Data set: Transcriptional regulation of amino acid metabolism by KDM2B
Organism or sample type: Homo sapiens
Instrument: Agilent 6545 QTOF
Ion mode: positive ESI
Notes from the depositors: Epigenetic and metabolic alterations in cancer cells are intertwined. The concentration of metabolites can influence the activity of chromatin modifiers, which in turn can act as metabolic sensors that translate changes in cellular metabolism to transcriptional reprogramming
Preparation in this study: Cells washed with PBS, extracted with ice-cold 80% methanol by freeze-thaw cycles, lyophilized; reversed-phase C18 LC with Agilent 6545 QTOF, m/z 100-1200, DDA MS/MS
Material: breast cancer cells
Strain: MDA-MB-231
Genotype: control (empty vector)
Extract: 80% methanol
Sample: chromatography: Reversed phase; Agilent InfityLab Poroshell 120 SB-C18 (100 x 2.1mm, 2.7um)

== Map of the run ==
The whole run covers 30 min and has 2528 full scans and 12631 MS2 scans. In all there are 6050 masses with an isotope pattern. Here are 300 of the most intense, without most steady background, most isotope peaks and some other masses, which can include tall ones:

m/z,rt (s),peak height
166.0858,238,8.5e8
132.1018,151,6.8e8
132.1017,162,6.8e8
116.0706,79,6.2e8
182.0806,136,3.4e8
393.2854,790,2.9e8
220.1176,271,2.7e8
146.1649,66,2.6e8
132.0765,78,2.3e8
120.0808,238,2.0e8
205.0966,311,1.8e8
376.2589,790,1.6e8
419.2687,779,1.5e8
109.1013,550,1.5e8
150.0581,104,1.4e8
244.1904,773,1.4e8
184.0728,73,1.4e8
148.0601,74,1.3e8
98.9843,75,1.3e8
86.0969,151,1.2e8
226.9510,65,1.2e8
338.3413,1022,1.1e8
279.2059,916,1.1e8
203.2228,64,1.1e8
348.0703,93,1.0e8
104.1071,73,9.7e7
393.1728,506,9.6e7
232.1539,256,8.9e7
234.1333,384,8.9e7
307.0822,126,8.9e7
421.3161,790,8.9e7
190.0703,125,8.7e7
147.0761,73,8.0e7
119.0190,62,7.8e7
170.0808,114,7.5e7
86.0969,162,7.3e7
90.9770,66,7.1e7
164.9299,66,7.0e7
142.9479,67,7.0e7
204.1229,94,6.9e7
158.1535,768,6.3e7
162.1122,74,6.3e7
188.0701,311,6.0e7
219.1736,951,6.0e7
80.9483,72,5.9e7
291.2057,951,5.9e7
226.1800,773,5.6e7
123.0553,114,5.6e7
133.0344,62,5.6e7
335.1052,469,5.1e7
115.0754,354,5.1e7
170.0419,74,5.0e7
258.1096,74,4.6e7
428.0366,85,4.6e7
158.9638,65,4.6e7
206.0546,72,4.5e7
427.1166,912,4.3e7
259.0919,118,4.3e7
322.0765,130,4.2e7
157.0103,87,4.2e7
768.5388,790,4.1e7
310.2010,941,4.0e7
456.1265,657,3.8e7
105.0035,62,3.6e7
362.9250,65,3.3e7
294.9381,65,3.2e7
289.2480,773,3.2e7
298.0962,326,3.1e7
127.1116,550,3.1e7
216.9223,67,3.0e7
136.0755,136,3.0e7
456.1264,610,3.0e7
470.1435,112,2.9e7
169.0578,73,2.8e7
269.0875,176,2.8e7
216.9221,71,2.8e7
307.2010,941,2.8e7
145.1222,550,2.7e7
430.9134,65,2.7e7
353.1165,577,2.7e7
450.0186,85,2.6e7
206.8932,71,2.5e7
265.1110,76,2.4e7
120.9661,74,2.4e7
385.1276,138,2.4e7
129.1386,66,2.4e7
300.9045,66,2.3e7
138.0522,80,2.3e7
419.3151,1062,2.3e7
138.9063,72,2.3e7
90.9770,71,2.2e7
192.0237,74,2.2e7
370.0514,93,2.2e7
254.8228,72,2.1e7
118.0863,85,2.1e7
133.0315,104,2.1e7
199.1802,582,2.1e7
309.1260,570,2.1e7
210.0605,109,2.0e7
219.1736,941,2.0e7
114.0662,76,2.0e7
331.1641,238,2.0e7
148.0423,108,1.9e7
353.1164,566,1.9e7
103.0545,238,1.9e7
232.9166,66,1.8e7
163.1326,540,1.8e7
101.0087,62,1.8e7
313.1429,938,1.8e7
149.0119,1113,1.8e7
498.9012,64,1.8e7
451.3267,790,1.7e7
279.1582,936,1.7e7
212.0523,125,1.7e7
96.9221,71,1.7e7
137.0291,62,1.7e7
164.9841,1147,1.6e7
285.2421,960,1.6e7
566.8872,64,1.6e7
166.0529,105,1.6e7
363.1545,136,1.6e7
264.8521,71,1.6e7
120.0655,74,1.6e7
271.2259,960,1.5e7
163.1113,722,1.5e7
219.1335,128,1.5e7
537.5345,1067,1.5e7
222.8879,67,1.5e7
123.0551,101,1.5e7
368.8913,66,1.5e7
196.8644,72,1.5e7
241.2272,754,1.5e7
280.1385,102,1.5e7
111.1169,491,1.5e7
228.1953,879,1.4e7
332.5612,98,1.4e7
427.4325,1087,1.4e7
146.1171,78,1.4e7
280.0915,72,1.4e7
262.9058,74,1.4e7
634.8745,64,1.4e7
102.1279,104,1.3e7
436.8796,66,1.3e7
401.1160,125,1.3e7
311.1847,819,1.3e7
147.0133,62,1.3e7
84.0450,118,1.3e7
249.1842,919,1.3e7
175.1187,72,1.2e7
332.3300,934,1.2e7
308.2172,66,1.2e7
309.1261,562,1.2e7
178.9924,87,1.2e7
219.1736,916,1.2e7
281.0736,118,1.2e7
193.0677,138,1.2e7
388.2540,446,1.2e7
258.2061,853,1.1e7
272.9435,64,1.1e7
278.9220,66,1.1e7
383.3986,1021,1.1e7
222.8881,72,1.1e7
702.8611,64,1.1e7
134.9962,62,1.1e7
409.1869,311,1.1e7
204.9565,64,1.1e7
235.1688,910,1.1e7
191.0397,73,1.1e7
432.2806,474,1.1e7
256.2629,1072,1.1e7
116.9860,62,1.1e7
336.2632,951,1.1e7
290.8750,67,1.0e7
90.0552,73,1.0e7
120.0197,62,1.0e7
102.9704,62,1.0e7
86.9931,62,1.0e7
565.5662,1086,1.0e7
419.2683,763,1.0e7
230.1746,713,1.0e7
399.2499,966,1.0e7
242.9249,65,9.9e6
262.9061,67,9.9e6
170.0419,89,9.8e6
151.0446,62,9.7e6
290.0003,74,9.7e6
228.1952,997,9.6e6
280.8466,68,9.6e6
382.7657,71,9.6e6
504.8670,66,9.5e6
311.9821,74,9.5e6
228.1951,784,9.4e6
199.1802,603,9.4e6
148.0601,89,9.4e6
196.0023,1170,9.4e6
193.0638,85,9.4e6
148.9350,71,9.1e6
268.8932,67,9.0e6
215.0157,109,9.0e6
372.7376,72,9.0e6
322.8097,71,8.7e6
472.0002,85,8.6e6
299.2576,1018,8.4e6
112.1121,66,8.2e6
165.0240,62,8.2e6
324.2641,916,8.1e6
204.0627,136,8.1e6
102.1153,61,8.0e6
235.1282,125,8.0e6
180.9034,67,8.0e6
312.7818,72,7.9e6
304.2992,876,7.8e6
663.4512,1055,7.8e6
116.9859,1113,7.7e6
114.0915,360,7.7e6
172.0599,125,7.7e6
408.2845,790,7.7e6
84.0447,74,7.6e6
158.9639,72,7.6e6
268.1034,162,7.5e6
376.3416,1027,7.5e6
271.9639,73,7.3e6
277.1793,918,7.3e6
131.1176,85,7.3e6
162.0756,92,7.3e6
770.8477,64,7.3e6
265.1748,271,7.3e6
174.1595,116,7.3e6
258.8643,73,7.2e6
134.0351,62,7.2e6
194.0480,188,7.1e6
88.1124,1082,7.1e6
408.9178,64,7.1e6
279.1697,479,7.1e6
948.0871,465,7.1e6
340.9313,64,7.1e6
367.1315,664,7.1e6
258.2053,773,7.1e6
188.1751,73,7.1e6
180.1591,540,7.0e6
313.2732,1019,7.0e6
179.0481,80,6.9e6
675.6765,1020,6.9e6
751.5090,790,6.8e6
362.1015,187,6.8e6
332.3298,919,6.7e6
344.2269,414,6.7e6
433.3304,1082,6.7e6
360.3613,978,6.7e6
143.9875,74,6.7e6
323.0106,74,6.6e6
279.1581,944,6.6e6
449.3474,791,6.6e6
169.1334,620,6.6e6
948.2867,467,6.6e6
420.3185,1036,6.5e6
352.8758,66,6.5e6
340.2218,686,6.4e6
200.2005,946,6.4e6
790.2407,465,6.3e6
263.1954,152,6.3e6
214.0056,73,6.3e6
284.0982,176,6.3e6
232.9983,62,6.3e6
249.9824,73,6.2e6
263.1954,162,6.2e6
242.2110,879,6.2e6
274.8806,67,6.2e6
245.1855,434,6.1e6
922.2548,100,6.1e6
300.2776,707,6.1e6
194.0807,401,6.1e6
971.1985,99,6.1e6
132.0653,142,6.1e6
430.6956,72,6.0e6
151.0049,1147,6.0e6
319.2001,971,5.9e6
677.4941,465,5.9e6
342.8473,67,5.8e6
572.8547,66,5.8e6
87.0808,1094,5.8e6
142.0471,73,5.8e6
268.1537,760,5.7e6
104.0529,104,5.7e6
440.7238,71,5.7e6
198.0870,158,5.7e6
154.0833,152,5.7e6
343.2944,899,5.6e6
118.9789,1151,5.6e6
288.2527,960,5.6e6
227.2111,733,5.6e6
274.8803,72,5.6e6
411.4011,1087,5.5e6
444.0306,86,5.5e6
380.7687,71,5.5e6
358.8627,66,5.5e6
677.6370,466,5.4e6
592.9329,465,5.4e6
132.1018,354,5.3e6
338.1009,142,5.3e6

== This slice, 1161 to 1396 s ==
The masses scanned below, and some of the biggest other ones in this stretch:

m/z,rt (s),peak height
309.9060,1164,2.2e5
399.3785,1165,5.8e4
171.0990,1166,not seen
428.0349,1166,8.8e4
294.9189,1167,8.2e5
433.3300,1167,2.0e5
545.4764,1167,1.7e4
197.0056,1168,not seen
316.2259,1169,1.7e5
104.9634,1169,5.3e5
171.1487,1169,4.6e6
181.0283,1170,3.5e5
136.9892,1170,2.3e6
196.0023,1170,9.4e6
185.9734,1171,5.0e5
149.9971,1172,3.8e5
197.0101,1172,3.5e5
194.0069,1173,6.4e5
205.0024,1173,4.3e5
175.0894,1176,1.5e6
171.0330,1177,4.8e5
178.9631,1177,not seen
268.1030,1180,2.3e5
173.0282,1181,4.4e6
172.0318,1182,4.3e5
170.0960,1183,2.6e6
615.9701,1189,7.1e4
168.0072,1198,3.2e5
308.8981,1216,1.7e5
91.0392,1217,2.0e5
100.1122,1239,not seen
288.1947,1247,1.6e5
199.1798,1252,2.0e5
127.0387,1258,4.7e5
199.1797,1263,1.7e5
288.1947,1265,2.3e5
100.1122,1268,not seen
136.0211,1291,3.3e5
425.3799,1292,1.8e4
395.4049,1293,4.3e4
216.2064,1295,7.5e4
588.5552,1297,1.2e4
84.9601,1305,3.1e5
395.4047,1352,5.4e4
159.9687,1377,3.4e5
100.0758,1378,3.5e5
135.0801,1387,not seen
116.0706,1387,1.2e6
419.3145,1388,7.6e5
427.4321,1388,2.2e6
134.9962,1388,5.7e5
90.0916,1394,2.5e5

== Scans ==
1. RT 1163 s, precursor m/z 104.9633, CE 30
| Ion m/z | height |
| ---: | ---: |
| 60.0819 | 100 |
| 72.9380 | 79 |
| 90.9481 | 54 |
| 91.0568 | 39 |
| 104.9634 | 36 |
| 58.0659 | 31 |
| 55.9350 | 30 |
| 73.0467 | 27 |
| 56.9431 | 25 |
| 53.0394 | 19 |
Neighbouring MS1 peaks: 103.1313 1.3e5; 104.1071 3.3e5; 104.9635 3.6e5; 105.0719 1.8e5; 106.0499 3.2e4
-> Likely iron adduct ion: FeCH5O2+.

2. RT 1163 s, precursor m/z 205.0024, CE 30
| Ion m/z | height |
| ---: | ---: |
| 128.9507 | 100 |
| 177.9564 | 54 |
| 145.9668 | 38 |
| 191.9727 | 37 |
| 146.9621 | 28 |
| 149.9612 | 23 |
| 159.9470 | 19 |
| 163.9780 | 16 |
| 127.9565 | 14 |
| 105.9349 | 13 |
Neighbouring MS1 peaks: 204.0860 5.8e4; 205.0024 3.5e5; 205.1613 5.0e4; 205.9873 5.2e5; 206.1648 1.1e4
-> Likely inorganic or metal-containing ion.

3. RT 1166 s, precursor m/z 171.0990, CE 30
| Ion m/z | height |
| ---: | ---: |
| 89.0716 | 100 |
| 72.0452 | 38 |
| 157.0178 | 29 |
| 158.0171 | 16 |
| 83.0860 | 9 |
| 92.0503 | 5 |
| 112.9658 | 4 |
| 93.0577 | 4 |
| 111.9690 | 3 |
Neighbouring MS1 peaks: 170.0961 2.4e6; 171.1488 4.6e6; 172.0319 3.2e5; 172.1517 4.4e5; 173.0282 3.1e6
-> Best ion formula, uncertain: C12H12N+. The selected precursor is its M+1 isotope peak.

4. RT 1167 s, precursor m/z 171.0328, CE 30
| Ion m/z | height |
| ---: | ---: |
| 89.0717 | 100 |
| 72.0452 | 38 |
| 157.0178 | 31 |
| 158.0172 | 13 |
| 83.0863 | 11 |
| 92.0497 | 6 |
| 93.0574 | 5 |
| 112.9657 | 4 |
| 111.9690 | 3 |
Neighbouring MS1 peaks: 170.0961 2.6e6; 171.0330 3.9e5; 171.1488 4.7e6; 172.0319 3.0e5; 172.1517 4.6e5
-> Low-mass fragments fit 92.0497 C6H6N+. The spectrum may be mixed.

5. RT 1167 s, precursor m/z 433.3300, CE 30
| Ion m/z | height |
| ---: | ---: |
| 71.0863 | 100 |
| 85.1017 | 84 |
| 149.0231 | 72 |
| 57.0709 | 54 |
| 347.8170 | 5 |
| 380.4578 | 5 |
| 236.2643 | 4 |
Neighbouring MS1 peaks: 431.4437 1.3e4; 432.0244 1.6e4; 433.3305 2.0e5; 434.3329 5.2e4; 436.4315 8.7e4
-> Ion C27H45O4+, likely [M+H]+ of C27H44O4; structure open. Likely class: Benzene and substituted derivatives.
Peak formulas, by exact mass: 149.0231 = C8H5O3+ | 85.1017 = C6H13+ | 71.0863 = C5H11+ | 57.0709 = C4H9+
Structure candidates for C27H44O4 [M+H]+, most likely first: CC(C)CCCCCCCOC(=O)c1ccccc1C(=O)OCCCCCCC(C)C: 14% | 2-O-decyl 1-O-nonyl benzene-1,2-dicarboxylate, CCCCCCCCCCOC(=O)c1ccccc1C(=O)OCCCCCCCCC: 9% | not listed: 77%

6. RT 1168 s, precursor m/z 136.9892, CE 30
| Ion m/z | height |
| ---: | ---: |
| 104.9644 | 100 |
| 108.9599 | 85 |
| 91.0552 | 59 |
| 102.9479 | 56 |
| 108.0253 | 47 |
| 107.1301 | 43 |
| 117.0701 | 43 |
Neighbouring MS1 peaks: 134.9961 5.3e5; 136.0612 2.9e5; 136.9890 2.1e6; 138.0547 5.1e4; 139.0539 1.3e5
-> Likely inorganic or metal-containing ion. This scan alone may not settle the call.

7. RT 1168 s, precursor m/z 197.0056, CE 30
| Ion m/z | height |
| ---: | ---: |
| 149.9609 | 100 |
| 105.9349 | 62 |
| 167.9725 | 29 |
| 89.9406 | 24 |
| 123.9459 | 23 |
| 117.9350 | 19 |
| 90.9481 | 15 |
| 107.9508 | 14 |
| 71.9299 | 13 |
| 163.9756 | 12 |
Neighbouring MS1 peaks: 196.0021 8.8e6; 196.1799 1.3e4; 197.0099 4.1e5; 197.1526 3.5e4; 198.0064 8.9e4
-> Likely inorganic or metal-containing ion.

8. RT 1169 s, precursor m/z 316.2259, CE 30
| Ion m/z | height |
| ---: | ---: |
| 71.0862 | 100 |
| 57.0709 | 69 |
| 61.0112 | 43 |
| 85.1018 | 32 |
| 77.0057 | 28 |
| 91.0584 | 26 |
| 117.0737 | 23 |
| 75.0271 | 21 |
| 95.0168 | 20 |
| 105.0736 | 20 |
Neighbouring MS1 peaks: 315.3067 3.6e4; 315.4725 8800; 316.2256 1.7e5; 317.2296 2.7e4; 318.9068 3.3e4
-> Low-mass fragments fit 85.1018 C6H13+, 71.0862 C5H11+.

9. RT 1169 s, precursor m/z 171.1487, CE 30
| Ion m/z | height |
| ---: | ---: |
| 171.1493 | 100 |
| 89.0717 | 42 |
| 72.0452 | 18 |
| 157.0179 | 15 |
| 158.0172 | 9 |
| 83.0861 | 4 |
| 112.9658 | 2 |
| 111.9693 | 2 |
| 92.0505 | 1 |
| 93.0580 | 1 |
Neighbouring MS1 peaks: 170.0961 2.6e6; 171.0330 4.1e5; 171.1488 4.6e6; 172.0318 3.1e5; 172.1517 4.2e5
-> Tentatively 3-Cyclohexyl-1,1-dimethylurea, CN(C)C(=O)NC1CCCCC1 (C9H18N2O, [M+H]+).
Peak formulas, by exact mass: 171.1493 = C9H19N2O+ precursor | 89.0717 = C3H9N2O+ (C6H10 lost) | 83.0861 = C6H11+ (C3H8N2O lost) | 72.0452 = C3H6NO+ (C6H13N lost)
Structure candidates for C9H18N2O [M+H]+, most likely first: 3-Cyclohexyl-1,1-dimethylurea, CN(C)C(=O)NC1CCCCC1: 63% | not listed: 37%

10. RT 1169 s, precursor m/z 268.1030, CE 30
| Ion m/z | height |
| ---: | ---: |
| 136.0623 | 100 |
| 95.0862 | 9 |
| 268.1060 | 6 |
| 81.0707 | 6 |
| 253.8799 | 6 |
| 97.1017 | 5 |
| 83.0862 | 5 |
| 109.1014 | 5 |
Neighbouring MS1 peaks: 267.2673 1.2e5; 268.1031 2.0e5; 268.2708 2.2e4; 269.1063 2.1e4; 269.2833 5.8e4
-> Tentatively Adenosine, Nc1ncnc2c1ncn2C1OC(CO)C(O)C1O (C10H13N5O4, [M+H]+).
Peak formulas, by exact mass: 268.1060 = C10H14N5O4+ precursor | 136.0623 = C5H6N5+ (C5H8O4 lost) | 97.1017 = C7H13+ (C3HN5O4 lost) | 95.0862 = C7H11+ (C3H3N5O4 lost) | 83.0862 = C6H11+ (C4H3N5O4 lost) | 81.0707 = C6H9+ (C4H5N5O4 lost)
Structure candidates for C10H13N5O4 [M+H]+, most likely first: Adenosine, Nc1ncnc2c1ncn2C1OC(CO)C(O)C1O: 54% | not listed: 46%

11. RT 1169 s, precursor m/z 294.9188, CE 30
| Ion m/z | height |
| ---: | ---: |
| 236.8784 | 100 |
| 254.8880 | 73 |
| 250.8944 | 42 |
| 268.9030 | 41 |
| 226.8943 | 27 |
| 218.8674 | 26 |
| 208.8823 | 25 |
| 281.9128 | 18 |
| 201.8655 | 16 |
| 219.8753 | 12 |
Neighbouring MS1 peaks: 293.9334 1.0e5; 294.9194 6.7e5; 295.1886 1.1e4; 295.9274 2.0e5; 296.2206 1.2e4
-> Likely inorganic or metal-containing ion.

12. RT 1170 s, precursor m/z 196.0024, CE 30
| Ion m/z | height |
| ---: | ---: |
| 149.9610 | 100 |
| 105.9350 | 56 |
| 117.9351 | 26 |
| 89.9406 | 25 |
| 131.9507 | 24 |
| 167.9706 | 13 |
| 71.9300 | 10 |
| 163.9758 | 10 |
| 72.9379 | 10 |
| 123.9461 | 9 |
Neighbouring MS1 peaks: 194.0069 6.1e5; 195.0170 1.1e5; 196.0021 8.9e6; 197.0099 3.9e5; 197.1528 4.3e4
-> Likely inorganic or metal-containing ion.

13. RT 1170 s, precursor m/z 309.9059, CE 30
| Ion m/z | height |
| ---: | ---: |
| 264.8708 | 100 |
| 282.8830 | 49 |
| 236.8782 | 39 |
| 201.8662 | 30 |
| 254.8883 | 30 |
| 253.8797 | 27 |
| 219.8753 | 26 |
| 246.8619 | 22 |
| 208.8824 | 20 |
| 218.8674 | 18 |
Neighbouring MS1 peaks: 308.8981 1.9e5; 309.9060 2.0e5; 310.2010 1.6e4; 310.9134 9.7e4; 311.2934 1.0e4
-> Likely inorganic or metal-containing ion.

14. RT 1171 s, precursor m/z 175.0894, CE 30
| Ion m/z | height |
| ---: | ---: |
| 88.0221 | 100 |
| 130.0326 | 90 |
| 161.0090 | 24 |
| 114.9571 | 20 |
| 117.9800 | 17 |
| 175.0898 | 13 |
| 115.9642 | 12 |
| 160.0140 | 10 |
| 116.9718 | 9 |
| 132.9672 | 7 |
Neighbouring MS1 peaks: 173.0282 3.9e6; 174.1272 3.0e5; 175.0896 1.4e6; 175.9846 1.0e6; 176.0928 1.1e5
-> Ion C7H15N2OS+, likely [M+H]+ of C7H14N2OS; structure open.
Peak formulas, by exact mass: 175.0898 = C7H15N2OS+ precursor | 130.0326 = C5H8NOS+ (C2H7N lost) | 88.0221 = C3H6NS+ (C4H9NO lost)
Structure candidates for C7H14N2OS [M+H]+, most likely first: N,N-dimethylmorpholine-4-carbothioamide, CN(C)C(=S)N1CCOCC1: 35% | not listed: 65%

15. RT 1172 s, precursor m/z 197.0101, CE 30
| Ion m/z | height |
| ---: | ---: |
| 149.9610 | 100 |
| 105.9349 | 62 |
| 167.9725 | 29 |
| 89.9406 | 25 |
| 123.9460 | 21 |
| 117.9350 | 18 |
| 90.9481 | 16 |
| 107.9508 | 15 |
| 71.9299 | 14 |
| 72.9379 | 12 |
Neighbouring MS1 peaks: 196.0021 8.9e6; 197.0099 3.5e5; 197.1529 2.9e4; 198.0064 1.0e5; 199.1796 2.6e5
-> Likely inorganic or metal-containing ion.

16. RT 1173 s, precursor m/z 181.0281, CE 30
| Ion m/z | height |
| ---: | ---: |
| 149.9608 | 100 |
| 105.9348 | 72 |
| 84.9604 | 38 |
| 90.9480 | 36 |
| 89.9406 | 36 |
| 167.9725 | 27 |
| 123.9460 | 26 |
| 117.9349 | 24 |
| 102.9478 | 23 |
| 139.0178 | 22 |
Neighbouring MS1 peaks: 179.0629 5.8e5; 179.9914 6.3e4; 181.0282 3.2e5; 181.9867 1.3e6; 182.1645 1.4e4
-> Likely inorganic or metal-containing ion.

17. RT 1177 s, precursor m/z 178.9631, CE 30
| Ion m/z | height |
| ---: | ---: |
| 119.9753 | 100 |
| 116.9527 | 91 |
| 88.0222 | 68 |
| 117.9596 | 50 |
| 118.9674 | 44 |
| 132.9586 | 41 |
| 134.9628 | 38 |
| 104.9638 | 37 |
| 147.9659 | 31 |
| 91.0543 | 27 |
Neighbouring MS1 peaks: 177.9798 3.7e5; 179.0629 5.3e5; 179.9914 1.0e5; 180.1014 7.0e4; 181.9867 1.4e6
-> Likely inorganic or metal-containing ion.

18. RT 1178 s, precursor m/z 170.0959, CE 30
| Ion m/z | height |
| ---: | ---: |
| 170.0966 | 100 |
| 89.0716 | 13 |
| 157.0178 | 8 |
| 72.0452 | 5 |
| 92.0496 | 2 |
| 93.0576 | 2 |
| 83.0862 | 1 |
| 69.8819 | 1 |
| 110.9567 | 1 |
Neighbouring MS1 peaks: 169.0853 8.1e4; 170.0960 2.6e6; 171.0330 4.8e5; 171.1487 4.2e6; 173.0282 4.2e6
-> The ion is C12H12N+.

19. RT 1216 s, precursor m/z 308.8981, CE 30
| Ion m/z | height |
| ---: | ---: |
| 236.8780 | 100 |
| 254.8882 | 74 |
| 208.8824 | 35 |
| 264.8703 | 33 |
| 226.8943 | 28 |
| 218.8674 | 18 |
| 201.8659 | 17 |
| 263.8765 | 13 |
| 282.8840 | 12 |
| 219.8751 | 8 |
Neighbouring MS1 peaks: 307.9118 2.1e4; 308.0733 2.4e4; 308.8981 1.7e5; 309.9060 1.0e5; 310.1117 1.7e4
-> Likely inorganic or metal-containing ion.

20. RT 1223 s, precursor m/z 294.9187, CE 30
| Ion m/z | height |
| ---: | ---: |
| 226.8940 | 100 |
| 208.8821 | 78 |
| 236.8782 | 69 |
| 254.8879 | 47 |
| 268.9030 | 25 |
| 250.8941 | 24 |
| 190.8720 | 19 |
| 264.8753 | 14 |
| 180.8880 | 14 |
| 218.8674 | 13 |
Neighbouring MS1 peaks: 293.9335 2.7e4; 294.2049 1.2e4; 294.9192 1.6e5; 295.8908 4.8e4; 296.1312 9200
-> Likely inorganic or metal-containing ion.

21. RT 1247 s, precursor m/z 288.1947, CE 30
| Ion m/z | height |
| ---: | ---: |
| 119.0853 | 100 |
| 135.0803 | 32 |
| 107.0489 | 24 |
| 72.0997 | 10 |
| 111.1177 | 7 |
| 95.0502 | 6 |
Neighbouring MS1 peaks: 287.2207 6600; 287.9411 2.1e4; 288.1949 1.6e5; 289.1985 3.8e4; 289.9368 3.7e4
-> Ion C18H26NO2+, likely [M+NH4]+ of C18H22O2; structure open.
Peak formulas, by exact mass: 135.0803 = C9H11O+ (C9H15NO lost) | 119.0853 = C9H11+ (C9H15NO2 lost) | 111.1177 = C8H15+ (C10H11NO2 lost) | 107.0489 = C7H7O+ (C11H19NO lost) | 95.0502 = C6H7O+ (C12H19NO lost)
Structure candidates for C18H22O2 [M+NH4]+, most likely first: Dicumyl peroxide, CC(C)(OOC(C)(C)c1ccccc1)c1ccccc1: 10% | not listed: 90%

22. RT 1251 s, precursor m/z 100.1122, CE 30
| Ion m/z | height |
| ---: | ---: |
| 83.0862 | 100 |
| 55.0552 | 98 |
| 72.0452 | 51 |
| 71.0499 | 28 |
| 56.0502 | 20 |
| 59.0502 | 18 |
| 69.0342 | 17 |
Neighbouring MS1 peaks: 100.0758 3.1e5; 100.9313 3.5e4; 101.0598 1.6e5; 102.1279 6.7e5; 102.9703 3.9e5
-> Ion C6H14N+, likely [M+H]+ of C6H13N; structure open.
Peak formulas, by exact mass: 83.0862 = C6H11+ (NH3 lost) | 56.0502 = C3H6N+ (C3H8 lost) | 55.0552 = C4H7+ (C2H7N lost)
Structure candidates for C6H13N [M+H]+, most likely first: Cyclohexylamine, NC1CCCCC1: 43% | not listed: 57%

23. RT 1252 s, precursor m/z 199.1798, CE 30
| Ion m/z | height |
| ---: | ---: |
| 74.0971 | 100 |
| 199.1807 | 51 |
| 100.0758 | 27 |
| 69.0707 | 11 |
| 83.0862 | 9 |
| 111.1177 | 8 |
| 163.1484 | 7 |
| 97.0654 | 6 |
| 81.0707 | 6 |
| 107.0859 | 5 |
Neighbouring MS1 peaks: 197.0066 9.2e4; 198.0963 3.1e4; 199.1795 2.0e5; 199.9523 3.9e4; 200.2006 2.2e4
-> Ion C11H23N2O+, likely [M+H]+ of C11H22N2O; structure open.
Peak formulas, by exact mass: 199.1807 = C11H23N2O+ precursor | 111.1177 = C8H15+ (C3H8N2O lost) | 107.0859 = C8H11+ | 100.0758 = C5H10NO+ (C6H13N lost) | 97.0654 = C6H9O+ (C5H14N2 lost) | 83.0862 = C6H11+ (C5H12N2O lost) | 81.0707 = C6H9+ (C5H14N2O lost) | 74.0971 = C4H12N+ (C7H11NO lost) | 69.0707 = C5H9+ (C6H14N2O lost)
Structure candidates for C11H22N2O [M+H]+, most likely first: 3-cyclohexyl-1,1-diethylurea, CCN(CC)C(=O)NC1CCCCC1: 26% | not listed: 74%

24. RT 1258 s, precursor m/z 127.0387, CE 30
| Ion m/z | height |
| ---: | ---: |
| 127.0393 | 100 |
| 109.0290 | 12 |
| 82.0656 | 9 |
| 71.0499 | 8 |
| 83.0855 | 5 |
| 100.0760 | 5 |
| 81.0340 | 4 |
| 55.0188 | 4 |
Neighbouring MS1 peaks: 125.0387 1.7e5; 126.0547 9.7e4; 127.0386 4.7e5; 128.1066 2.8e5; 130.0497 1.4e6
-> The ion is C6H7O3+.
Peak formulas, by exact mass: 127.0393 = C6H7O3+ precursor | 109.0290 = C6H5O2+ (H2O lost) | 81.0340 = C5H5O+ (CH2O2 lost) | 71.0499 = C4H7O+ (C2O2 lost) | 55.0188 = C3H3O+ (C3H4O2 lost)

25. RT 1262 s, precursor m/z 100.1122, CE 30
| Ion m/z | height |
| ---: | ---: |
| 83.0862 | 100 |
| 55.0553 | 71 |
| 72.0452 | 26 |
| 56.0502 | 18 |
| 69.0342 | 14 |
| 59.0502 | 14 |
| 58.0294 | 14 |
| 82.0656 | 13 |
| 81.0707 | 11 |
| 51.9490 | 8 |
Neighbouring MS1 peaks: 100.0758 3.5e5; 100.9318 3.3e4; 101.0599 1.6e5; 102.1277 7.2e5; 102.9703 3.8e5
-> Ion C6H14N+, likely [M+H]+ of C6H13N; structure open.
Peak formulas, by exact mass: 83.0862 = C6H11+ (NH3 lost) | 56.0502 = C3H6N+ (C3H8 lost) | 55.0553 = C4H7+ (C2H7N lost)
Structure candidates for C6H13N [M+H]+, most likely first: Cyclohexylamine, NC1CCCCC1: 42% | not listed: 58%

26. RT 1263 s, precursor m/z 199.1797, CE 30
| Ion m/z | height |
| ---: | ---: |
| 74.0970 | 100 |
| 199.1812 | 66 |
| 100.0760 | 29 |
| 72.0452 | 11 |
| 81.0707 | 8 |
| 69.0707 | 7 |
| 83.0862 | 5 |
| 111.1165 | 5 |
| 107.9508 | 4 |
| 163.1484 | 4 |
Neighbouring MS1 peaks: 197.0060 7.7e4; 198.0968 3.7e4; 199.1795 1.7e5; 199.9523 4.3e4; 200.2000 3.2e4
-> Ion C11H23N2O+, likely [M+H]+ of C11H22N2O; structure open. Likely class: Organic carbonic acids and derivatives.
Peak formulas, by exact mass: 199.1812 = C11H23N2O+ precursor | 111.1165 = C8H15+ (C3H8N2O lost) | 100.0760 = C5H10NO+ (C6H13N lost) | 83.0862 = C6H11+ (C5H12N2O lost) | 81.0707 = C6H9+ (C5H14N2O lost) | 74.0970 = C4H12N+ (C7H11NO lost) | 72.0452 = C3H6NO+ (C8H17N lost) | 69.0707 = C5H9+ (C6H14N2O lost)
Structure candidates for C11H22N2O [M+H]+, most likely first: 3-cyclohexyl-1,1-diethylurea, CCN(CC)C(=O)NC1CCCCC1: 26% | not listed: 74%

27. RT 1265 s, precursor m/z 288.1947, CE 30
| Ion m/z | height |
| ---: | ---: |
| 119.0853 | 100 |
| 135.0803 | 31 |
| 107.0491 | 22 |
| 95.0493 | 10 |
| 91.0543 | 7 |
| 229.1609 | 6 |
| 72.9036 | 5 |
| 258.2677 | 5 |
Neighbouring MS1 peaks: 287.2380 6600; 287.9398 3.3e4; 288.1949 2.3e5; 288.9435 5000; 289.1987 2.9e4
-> Ion C18H26NO2+, likely [M+NH4]+ of C18H22O2; structure open. Likely class: Benzene and substituted derivatives.
Peak formulas, by exact mass: 135.0803 = C9H11O+ (C9H15NO lost) | 119.0853 = C9H11+ (C9H15NO2 lost) | 107.0491 = C7H7O+ (C11H19NO lost) | 95.0493 = C6H7O+ (C12H19NO lost) | 91.0543 = C7H7+ (C11H19NO2 lost)
Structure candidates for C18H22O2 [M+NH4]+, most likely first: Dicumyl peroxide, CC(C)(OOC(C)(C)c1ccccc1)c1ccccc1: 10% | not listed: 90%

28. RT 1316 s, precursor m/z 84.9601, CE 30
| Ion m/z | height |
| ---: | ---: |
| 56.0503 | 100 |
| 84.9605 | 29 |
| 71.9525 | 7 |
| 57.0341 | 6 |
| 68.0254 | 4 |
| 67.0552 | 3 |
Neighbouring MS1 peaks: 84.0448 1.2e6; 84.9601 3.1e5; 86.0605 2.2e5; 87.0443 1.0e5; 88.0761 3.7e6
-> No confident match or formula.

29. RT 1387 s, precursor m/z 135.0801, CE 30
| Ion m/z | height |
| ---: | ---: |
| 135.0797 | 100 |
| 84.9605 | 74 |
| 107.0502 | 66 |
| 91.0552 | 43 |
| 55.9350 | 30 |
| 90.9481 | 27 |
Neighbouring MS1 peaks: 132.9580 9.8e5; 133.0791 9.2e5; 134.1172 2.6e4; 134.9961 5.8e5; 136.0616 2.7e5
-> The ion is C9H11O+.

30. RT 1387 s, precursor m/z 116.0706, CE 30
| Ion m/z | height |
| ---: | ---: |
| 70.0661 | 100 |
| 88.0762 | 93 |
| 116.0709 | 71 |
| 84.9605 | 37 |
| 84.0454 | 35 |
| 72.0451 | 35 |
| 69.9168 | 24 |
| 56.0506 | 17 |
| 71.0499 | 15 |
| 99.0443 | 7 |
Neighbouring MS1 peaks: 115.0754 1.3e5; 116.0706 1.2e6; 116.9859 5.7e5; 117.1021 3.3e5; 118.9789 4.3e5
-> Ion C5H10NO2+, likely [M+H]+ of C5H9NO2; structure open.
Peak formulas, by exact mass: 116.0709 = C5H10NO2+ precursor | 99.0443 = C5H7O2+ (NH3 lost) | 88.0762 = C4H10NO+ (CO lost) | 84.0454 = C4H6NO+ (CH4O lost) | 72.0451 = C3H6NO+ (C2H4O lost) | 71.0499 = C4H7O+ (CH3NO lost) | 70.0661 = C4H8N+ (CH2O2 lost) | 56.0506 = C3H6N+ (C2H4O2 lost)

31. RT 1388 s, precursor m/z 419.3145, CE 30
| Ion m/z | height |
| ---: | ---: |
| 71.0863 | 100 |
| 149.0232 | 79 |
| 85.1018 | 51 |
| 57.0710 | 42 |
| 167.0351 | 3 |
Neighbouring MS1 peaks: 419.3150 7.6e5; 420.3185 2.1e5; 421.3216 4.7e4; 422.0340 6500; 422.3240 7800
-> Low-mass fragments fit 85.1018 C6H13+, 71.0863 C5H11+.

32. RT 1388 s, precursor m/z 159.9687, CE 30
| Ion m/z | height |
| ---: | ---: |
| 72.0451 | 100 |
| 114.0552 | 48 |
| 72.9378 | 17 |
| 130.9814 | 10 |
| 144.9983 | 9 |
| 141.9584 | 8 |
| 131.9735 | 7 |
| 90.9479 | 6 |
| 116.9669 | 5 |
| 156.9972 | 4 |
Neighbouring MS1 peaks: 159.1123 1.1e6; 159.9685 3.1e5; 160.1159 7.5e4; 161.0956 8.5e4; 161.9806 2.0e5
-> Likely inorganic or metal-containing ion. This scan alone may not settle the call.

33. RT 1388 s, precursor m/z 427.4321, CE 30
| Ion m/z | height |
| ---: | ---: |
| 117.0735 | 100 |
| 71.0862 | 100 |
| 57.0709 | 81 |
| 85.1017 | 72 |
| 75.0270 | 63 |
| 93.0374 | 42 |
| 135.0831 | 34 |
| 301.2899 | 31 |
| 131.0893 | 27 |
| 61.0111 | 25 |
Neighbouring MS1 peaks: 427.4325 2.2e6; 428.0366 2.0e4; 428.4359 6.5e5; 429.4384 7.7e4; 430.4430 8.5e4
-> Low-mass fragments fit 85.1017 C6H13+, 71.0862 C5H11+.

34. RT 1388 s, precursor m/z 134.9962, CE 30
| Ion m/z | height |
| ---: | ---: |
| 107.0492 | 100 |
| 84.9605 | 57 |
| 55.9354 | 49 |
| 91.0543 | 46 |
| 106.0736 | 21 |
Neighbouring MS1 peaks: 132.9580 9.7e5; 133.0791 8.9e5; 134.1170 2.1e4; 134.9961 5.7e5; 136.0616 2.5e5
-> Unknown.

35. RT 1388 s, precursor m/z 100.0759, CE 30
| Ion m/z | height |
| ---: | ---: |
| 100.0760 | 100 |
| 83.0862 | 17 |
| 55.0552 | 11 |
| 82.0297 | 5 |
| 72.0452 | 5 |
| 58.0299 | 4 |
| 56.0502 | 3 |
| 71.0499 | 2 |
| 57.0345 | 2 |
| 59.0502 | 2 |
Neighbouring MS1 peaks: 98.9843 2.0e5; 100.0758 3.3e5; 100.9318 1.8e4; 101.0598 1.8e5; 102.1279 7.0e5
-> Best ion formula, uncertain: C5H10NO+.
Peak formulas, by exact mass: 100.0760 = C5H10NO+ precursor | 72.0452 = C3H6NO+ (C2H4 lost) | 71.0499 = C4H7O+ (CH3N lost) | 59.0502 = C3H7O+ (C2H3N lost) | 58.0299 = C2H4NO+ (C3H6 lost) | 57.0345 = C3H5O+ (C2H5N lost) | 56.0502 = C3H6N+ (C2H4O lost) | 55.0552 = C4H7+ (CH3NO lost)

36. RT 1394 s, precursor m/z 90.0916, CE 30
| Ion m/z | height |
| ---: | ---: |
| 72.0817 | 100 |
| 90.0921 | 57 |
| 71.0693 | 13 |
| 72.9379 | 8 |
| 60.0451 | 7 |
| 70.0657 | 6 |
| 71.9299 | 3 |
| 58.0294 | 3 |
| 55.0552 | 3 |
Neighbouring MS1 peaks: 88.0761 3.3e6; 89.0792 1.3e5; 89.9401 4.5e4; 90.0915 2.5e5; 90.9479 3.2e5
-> Ion C4H12NO+, likely [M+H]+ of C4H11NO; structure open.
Peak formulas, by exact mass: 90.0921 = C4H12NO+ precursor | 72.0817 = C4H10N+ (H2O lost) | 60.0451 = C2H6NO+ (C2H6 lost)
Structure candidates for C4H11NO [M+H]+, most likely first: Dimethylethanolamine, CN(C)CCO: 29% | 2-(ethylamino)ethanol, CCNCCO: 4% | not listed: 67%

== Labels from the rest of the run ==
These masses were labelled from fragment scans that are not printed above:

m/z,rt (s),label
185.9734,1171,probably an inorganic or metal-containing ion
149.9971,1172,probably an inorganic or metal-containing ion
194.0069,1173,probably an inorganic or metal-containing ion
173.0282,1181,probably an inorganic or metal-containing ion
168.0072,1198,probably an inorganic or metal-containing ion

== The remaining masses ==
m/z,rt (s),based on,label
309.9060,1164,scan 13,probably an inorganic or metal-containing ion
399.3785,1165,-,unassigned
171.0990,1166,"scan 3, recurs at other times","perhaps an isotope peak of C12H12N+ (not in the survey scan, so doubtful) (perhaps background, or a peak's tail)"
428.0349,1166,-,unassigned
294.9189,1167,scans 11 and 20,probably an inorganic or metal-containing ion
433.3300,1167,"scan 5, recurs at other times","probably C27H44O4 [M+H]+ (perhaps background, or a peak's tail)"
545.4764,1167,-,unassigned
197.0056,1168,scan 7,"probably an inorganic or metal-containing ion (not in the survey scan, so doubtful)"
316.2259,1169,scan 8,unassigned
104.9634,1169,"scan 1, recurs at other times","probably an iron adduct ion (perhaps background, or a peak's tail)"
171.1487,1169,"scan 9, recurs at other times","tentatively 3-Cyclohexyl-1,1-dimethylurea, C9H18N2O [M+H]+ (perhaps background, or a peak's tail)"
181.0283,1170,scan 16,probably an inorganic or metal-containing ion
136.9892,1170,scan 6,probably an inorganic or metal-containing ion
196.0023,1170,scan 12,probably an inorganic or metal-containing ion
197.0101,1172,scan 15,probably an inorganic or metal-containing ion
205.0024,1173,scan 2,probably an inorganic or metal-containing ion
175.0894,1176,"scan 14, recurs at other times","probably C7H14N2OS [M+H]+ (perhaps background, or a peak's tail)"
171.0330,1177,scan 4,unassigned
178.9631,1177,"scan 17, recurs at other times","probably an inorganic or metal-containing ion (not in the survey scan, so doubtful) (perhaps background, or a peak's tail)"
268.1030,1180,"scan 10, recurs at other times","tentatively Adenosine, C10H13N5O4 [M+H]+ (perhaps background, or a peak's tail)"
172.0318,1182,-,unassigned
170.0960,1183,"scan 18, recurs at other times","probably C12H12N+ (perhaps background, or a peak's tail)"
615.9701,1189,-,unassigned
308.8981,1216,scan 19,probably an inorganic or metal-containing ion
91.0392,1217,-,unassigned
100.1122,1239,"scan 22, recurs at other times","probably C6H13N [M+H]+ (not in the survey scan, so doubtful) (perhaps background, or a peak's tail)"
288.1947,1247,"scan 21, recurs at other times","probably C18H22O2 [M+NH4]+ (perhaps background, or a peak's tail)"
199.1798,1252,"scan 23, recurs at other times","probably C11H22N2O [M+H]+ (perhaps background, or a peak's tail)"
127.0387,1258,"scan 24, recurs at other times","C6H7O3+ (perhaps background, or a peak's tail)"
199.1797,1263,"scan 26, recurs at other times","probably C11H22N2O [M+H]+ (perhaps background, or a peak's tail)"
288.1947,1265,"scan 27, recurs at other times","probably C18H22O2 [M+NH4]+ (perhaps background, or a peak's tail)"
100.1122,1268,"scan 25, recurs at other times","probably C6H13N [M+H]+ (not in the survey scan, so doubtful) (perhaps background, or a peak's tail)"
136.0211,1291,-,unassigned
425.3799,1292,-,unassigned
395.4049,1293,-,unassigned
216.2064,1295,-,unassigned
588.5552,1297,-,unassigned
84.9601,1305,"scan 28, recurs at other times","unassigned (perhaps background, or a peak's tail)"
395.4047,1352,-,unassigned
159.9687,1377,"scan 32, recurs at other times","probably an inorganic or metal-containing ion (perhaps background, or a peak's tail)"
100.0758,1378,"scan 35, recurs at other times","tentatively C5H10NO+ (perhaps background, or a peak's tail)"
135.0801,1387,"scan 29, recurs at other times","probably C9H11O+ (not in the survey scan, so doubtful) (perhaps background, or a peak's tail)"
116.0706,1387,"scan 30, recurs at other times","probably C5H9NO2 [M+H]+ (perhaps background, or a peak's tail)"
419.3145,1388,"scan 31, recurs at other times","unassigned (perhaps background, or a peak's tail)"
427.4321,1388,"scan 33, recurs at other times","unassigned (perhaps background, or a peak's tail)"
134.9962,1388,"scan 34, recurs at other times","unassigned (perhaps background, or a peak's tail)"
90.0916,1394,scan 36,probably C4H11NO [M+H]+